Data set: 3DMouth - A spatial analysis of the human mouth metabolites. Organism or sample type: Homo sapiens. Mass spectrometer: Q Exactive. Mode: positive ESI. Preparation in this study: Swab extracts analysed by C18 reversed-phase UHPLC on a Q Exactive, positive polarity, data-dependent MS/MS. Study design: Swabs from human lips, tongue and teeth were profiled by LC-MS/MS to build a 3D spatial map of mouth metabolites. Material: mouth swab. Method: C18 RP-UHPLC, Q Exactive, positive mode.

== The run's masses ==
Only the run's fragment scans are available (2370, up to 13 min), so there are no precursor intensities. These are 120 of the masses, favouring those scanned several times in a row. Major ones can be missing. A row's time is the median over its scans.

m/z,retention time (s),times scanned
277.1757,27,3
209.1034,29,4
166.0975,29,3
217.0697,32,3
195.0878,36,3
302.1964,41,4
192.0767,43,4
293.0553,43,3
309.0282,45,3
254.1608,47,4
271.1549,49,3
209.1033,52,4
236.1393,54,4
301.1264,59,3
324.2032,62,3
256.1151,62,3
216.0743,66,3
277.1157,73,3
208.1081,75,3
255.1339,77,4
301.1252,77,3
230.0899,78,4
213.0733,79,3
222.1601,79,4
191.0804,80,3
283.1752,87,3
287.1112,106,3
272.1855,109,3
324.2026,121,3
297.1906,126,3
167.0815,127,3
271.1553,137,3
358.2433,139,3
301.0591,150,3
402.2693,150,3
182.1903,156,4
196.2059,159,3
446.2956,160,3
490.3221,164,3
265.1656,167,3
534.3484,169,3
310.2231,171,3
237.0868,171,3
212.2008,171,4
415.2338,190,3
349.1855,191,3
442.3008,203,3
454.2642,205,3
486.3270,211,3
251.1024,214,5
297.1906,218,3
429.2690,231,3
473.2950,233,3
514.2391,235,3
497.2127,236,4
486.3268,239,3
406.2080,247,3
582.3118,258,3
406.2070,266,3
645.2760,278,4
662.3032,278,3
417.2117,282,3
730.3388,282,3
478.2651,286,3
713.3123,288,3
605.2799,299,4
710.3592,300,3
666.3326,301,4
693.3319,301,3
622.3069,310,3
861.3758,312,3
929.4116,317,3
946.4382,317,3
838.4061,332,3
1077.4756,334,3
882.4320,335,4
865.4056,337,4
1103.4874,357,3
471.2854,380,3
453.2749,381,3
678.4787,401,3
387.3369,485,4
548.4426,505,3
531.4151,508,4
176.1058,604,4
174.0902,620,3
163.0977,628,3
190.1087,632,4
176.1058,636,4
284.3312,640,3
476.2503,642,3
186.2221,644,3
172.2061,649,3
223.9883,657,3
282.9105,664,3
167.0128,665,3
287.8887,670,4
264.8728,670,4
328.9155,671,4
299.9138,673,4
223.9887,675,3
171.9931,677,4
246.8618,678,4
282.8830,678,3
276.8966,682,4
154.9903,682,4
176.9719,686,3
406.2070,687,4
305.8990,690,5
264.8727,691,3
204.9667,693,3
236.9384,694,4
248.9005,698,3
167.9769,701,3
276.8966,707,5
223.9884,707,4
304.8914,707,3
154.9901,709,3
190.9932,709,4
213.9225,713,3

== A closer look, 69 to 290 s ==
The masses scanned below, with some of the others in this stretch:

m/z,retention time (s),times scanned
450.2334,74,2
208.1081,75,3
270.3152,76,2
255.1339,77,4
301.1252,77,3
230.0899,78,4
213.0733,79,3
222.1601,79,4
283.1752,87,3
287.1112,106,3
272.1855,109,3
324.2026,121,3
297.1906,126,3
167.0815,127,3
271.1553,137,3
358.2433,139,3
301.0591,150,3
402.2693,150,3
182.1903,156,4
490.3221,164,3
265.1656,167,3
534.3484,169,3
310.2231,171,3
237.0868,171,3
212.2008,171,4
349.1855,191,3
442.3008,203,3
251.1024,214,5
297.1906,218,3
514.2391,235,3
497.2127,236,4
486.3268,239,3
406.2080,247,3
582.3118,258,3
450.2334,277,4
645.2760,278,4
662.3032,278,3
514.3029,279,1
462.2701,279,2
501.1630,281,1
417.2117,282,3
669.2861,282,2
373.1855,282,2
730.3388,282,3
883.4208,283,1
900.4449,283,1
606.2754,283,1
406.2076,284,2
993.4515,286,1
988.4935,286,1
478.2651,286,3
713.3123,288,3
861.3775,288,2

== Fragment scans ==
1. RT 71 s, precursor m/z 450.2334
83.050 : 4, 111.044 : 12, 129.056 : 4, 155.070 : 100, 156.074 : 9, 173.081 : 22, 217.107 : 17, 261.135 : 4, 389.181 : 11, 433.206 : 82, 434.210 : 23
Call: [M+NH4]+ of C20H32O10, probably 1,4,7,14,17,20-hexaoxacyclohexacosane-8,13,21,26-tetrone, O=C1CCCCC(=O)OCCOCCOC(=O)CCCCC(=O)OCCOCCO1. Class: Carboxylic acids and derivatives.
Chance of each structure for C20H32O10 [M+NH4]+:
- 1,4,7,14,17,20-hexaoxacyclohexacosane-8,13,21,26-tetrone, O=C1CCCCC(=O)OCCOCCOC(=O)CCCCC(=O)OCCOCCO1: 74%
- other: 26%
Peak assignments:
- 111.044 C6H7O2+
- 129.056 C6H9O3+
- 173.081 C8H13O4+
- 217.107 C10H17O5+
- 389.181 C18H29O9+ (C2H7NO lost)
- 433.206 C20H33O10+ (NH3 lost)

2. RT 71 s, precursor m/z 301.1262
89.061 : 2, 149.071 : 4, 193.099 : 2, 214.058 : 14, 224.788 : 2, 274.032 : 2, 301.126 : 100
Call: Likely formula C13H18N4O3 ([M+Na]+, ion C13H18N4NaO3+). Another ion of the same compound would help confirm this.
Peak assignments:
- 149.071 C8H9N2O+ (C5H9N2NaO2 lost)
- 193.099 C10H13N2O2+ (C3H5N2NaO lost)
- 214.058 C9H9N3NaO2+ (C4H9NO lost)
- 301.126 C13H18N4NaO3+ (precursor)

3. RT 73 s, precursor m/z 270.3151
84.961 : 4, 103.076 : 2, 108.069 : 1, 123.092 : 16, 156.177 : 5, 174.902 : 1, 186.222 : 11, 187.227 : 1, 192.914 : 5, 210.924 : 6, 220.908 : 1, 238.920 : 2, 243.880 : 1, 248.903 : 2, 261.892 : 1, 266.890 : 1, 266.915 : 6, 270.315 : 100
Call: Tentative composition C18H40N+. This scan alone may not settle the call.

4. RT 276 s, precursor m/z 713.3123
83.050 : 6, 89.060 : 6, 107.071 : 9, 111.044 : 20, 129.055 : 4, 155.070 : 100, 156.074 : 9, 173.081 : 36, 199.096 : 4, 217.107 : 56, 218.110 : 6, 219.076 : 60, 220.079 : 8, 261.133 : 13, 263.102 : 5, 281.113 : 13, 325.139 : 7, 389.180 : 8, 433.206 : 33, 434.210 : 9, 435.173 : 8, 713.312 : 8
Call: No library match. No confident formula. By mass alone: 107.071 C4H11O3+, 89.060 C4H9O2+.

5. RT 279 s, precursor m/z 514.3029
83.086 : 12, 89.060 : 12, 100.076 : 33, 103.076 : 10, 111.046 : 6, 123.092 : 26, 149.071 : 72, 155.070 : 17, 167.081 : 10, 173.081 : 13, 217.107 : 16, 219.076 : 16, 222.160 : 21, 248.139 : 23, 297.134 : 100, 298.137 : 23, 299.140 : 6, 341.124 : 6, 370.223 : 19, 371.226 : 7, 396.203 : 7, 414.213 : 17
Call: Tentative composition C27H40N5O5+.
Peak assignments:
- 83.086 C6H11+
- 100.076 C5H10NO+
- 103.076 C5H11O2+
- 111.046 C6H7O2+
- 123.092 C7H11N2+
- 149.071 C8H9N2O+
- 167.081 C8H11N2O2+
- 219.076 C11H11N2O3+
- 222.160 C12H20N3O+
- 248.139 C13H18N3O2+
- 297.134 C16H17N4O2+
- 341.124 C17H17N4O4+ (C10H23NO lost)
- 370.223 C20H28N5O2+ (C7H12O3 lost)
- 396.203 C21H26N5O3+ (C6H14O2 lost)
- 414.213 C21H28N5O4+ (C6H12O lost)

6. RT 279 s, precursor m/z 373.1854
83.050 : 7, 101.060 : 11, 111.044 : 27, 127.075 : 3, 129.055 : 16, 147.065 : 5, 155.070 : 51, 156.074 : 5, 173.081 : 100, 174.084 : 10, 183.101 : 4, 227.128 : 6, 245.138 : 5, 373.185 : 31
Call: Likely formula C18H28O8 ([M+H]+, ion C18H29O8+).
Chance of each structure for C18H28O8 [M+H]+:
- O=C1CCCCC(=O)OCCOC(=O)CCCCC(=O)OCCCCO1 (in silico): 12%
- O=C1CCCCC(=O)OCCCCOC(=O)CCC(=O)OCCCCO1 (in silico): 3%
- other: 85%
Peak assignments:
- 83.050 C5H7O+
- 101.060 C5H9O2+
- 111.044 C6H7O2+
- 129.055 C6H9O3+
- 147.065 C6H11O4+
- 173.081 C8H13O4+
- 227.128 C12H19O4+ (C6H10O4 lost)
- 245.138 C12H21O5+ (C6H8O3 lost)
- 373.185 C18H29O8+ (precursor)

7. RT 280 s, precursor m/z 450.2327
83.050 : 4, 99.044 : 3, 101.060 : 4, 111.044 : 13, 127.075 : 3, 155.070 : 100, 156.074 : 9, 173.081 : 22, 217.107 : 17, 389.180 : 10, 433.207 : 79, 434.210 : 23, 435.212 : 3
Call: [M+NH4]+ of C20H32O10, probably 1,4,7,14,17,20-hexaoxacyclohexacosane-8,13,21,26-tetrone, O=C1CCCCC(=O)OCCOCCOC(=O)CCCCC(=O)OCCOCCO1. Class: Carboxylic acids and derivatives.
Chance of each structure for C20H32O10 [M+NH4]+:
- 1,4,7,14,17,20-hexaoxacyclohexacosane-8,13,21,26-tetrone, O=C1CCCCC(=O)OCCOCCOC(=O)CCCCC(=O)OCCOCCO1: 74%
- other: 26%
Peak assignments:
- 83.050 C5H7O+
- 101.060 C5H9O2+
- 111.044 C6H7O2+
- 173.081 C8H13O4+
- 217.107 C10H17O5+
- 389.180 C18H29O9+ (C2H7NO lost)
- 433.207 C20H33O10+ (NH3 lost)

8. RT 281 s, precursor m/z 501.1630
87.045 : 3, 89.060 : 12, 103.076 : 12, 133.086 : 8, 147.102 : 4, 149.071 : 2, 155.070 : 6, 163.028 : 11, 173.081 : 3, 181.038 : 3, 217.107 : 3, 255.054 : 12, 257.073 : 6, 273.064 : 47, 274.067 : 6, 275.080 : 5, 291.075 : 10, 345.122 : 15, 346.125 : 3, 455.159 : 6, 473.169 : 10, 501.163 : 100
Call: Tentative composition C20H30NaO13+. The call may need more than this one scan.

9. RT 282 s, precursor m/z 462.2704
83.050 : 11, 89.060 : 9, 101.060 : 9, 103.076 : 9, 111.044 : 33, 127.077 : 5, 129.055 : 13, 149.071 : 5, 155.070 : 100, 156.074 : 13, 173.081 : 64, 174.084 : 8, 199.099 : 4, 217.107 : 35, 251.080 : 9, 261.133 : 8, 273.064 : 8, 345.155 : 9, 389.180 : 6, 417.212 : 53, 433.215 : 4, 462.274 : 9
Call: Tentative composition C22H40NO9+. The call may need more than this one scan.
Peak assignments:
- 83.050 C5H7O+
- 89.060 C4H9O2+
- 101.060 C5H9O2+
- 103.076 C5H11O2+
- 111.044 C6H7O2+
- 127.077 C7H11O2+
- 129.055 C6H9O3+
- 173.081 C8H13O4+
- 217.107 C10H17O5+
- 261.133 C12H21O6+
- 345.155 C16H25O8+ (C6H15NO lost)
- 389.180 C18H29O9+ (C4H11N lost)
- 417.212 C20H33O9+ (C2H7N lost)
- 462.274 C22H40NO9+ (precursor)

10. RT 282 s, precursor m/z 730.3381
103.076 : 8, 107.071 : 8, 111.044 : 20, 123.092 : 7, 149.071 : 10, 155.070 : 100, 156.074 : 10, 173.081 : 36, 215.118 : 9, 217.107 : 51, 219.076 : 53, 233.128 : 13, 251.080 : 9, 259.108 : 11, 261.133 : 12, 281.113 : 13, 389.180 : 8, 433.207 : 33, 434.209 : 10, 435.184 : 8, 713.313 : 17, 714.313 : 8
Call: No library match. Formula candidates: C40H48N3O10+ 0.46. Neutral losses: NH3 to 713.313. By mass alone: 107.071 C4H11O3+.

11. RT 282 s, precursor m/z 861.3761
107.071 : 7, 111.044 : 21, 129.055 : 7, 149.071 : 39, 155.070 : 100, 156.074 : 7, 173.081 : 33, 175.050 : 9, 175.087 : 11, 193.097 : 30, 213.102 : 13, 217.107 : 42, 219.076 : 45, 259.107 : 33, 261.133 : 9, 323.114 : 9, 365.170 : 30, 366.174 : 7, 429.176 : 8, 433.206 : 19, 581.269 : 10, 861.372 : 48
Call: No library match. No confident formula. By mass alone: 107.071 C4H11O3+.

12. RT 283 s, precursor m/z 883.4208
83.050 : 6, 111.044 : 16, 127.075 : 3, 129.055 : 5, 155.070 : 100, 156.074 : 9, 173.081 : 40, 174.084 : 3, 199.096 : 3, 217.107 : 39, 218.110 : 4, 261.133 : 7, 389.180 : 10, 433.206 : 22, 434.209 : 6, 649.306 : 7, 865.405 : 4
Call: Tentative composition C40H67O21+.
Peak assignments:
- 83.050 C5H7O+
- 111.044 C6H7O2+
- 129.055 C6H9O3+
- 173.081 C8H13O4+
- 217.107 C10H17O5+
- 261.133 C12H21O6+
- 389.180 C18H29O9+
- 649.306 C30H49O15+
- 865.405 C40H65O20+ (H2O lost)

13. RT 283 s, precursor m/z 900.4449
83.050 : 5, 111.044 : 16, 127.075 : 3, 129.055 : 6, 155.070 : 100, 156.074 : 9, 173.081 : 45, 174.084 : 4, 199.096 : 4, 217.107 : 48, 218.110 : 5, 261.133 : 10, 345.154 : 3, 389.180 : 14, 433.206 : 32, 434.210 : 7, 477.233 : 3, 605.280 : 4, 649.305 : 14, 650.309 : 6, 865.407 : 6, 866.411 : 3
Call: Likely formula C40H66O21 ([M+NH4]+, ion C40H70NO21+).
Peak assignments:
- 83.050 C5H7O+
- 111.044 C6H7O2+
- 129.055 C6H9O3+
- 173.081 C8H13O4+
- 199.096 C10H15O4+
- 217.107 C10H17O5+
- 261.133 C12H21O6+
- 605.280 C28H45O14+
- 649.305 C30H49O15+
- 865.407 C40H65O20+ (H2O + NH3 lost)

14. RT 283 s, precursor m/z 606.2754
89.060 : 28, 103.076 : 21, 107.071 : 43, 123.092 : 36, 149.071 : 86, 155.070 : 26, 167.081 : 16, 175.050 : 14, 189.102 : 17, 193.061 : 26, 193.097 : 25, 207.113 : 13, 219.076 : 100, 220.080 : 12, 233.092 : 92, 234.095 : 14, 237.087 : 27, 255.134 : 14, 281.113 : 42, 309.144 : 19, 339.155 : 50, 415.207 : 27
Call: Tentative composition C28H40N5O10+.
Peak assignments:
- 89.060 C4H9O2+
- 103.076 C5H11O2+
- 107.071 C4H11O3+
- 123.092 C7H11N2+
- 149.071 C8H9N2O+
- 167.081 C8H11N2O2+
- 175.050 C9H7N2O2+
- 189.102 C11H13N2O+
- 193.061 C9H9N2O3+
- 193.097 C10H13N2O2+
- 207.113 C11H15N2O2+
- 219.076 C11H11N2O3+
- 233.092 C12H13N2O3+
- 237.087 C11H13N2O4+
- 255.134 C12H19N2O4+

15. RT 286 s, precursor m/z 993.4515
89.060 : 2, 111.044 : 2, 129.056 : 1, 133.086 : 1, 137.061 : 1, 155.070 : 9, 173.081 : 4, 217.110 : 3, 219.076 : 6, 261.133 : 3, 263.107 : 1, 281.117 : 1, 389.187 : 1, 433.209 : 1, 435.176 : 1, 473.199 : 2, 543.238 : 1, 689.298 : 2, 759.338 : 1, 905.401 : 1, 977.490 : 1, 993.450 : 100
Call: Likely formula C44H74O23 ([M+Na]+, ion C44H74NaO23+). Another ion of the same compound would help confirm this.
Peak assignments:
- 89.060 C4H9O2+
- 111.044 C6H7O2+
- 129.056 C6H9O3+
- 137.061 C8H9O2+
- 173.081 C8H13O4+
- 219.076 C14H12NaO+
- 993.450 C44H74NaO23+ (precursor)

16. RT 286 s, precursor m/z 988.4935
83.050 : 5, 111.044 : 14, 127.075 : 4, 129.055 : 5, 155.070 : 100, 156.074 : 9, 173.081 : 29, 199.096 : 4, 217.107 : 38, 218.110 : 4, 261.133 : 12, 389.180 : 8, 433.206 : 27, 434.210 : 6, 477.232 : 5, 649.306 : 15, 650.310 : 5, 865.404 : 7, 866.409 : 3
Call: Appears at about the same time as scan 15, and together they fit one molecule, C44H74O23, as [M+Na]+ there and [M+NH4]+ here. That would make the ion C44H78NO23+.
Peak assignments:
- 83.050 C5H7O+
- 111.044 C6H7O2+
- 127.075 C7H11O2+
- 129.055 C6H9O3+
- 173.081 C8H13O4+
- 217.107 C10H17O5+
- 261.133 C12H21O6+
- 389.180 C18H29O9+
- 649.306 C30H49O15+

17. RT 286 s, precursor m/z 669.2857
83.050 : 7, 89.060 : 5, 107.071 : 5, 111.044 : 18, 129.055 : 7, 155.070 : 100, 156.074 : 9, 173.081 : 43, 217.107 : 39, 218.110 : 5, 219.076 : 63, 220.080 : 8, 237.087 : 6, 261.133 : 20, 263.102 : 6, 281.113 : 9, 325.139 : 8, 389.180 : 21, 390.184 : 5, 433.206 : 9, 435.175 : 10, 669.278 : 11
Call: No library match. No confident formula.

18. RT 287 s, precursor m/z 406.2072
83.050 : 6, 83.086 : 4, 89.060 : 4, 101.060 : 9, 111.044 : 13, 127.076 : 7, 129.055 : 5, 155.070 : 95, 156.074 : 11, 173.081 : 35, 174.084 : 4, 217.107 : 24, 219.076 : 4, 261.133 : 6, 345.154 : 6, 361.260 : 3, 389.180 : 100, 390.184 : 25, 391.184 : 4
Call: Tentatively 1,4,7,14,17-pentaoxacyclotricosane-8,13,18,23-tetrone, O=C1CCCCC(=O)OCCOC(=O)CCCCC(=O)OCCOCCO1 or a related isomer (C18H28O9, [M+NH4]+).
Chance of each structure for C18H28O9 [M+NH4]+:
- 1,4,7,14,17-pentaoxacyclotricosane-8,13,18,23-tetrone, O=C1CCCCC(=O)OCCOC(=O)CCCCC(=O)OCCOCCO1: 36%
- other: 64%
Peak assignments:
- 83.050 C5H7O+
- 83.086 C6H11+
- 101.060 C5H9O2+
- 111.044 C6H7O2+
- 127.076 C7H11O2+
- 129.055 C6H9O3+
- 173.081 C8H13O4+
- 217.107 C10H17O5+ (C8H15NO4 lost)
- 261.133 C12H21O6+ (C6H11NO3 lost)
- 345.154 C16H25O8+ (C2H7NO lost)
- 389.180 C18H29O9+ (NH3 lost)

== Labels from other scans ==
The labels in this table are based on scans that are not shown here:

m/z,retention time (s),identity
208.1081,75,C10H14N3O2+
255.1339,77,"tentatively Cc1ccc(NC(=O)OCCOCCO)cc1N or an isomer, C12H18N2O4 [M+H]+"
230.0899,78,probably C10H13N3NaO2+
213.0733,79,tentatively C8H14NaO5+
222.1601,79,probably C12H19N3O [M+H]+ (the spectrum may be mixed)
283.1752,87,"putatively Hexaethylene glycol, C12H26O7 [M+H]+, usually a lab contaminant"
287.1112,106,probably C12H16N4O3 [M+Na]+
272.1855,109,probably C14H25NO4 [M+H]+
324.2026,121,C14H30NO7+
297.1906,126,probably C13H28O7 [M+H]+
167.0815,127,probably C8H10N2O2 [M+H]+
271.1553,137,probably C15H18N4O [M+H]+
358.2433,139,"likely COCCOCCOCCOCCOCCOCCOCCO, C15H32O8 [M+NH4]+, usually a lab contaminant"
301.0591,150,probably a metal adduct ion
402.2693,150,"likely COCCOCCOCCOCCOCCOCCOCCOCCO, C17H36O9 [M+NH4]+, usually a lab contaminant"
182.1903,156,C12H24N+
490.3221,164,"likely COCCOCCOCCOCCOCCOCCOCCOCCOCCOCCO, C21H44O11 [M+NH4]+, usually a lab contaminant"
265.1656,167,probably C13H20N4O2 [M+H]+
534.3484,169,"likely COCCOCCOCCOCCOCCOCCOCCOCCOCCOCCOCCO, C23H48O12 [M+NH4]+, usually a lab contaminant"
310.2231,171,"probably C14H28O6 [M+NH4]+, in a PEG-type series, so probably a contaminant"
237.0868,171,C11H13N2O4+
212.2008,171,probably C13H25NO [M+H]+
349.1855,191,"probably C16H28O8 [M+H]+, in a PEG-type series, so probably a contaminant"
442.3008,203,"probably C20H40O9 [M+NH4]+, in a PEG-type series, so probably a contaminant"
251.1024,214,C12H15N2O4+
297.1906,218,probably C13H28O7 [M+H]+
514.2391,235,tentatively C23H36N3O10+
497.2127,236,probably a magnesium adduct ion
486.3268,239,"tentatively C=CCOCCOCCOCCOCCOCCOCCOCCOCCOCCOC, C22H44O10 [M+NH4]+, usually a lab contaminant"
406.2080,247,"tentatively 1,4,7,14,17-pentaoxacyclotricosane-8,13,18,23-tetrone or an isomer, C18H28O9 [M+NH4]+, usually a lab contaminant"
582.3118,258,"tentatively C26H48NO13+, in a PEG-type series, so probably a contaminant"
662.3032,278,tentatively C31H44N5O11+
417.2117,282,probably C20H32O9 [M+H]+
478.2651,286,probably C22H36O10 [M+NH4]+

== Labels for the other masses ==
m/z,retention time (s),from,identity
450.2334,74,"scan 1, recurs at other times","likely 1,4,7,14,17,20-hexaoxacyclohexacosane-8,13,21,26-tetrone, C20H32O10 [M+NH4]+, usually a lab contaminant (perhaps background, or a peak's tail)"
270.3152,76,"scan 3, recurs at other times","tentatively C18H40N+ (perhaps background, or a peak's tail)"
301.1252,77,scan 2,probably C13H18N4O3 [M+Na]+
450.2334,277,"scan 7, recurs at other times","likely 1,4,7,14,17,20-hexaoxacyclohexacosane-8,13,21,26-tetrone, C20H32O10 [M+NH4]+, usually a lab contaminant (perhaps background, or a peak's tail)"
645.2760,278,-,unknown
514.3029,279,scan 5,tentatively C27H40N5O5+
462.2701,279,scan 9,tentatively C22H40NO9+
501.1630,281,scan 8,tentatively C20H30NaO13+
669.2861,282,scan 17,unknown
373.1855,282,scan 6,probably C18H28O8 [M+H]+
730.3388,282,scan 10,unknown
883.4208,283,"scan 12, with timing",probably [M+H]+ of the molecule that gives 900.4449 (C40H66O21)
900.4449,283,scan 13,probably C40H66O21 [M+NH4]+
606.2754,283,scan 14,tentatively C28H40N5O10+
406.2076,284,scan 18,"tentatively 1,4,7,14,17-pentaoxacyclotricosane-8,13,18,23-tetrone or an isomer, C18H28O9 [M+NH4]+, usually a lab contaminant"
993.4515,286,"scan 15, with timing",probably [M+Na]+ of the molecule that gives 988.4935 (C44H74O23)
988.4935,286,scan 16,probably C44H74O23 [M+NH4]+
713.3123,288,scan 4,unknown
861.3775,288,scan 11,unknown

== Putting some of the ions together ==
- At 283 s, 2 masses probably come from one molecule, C40H66O21: 900.4449 [M+NH4]+ and 883.4208 [M+H]+.
- At 286 s, 2 masses probably come from one molecule, C44H74O23: 988.4935 [M+NH4]+ and 993.4515 [M+Na]+.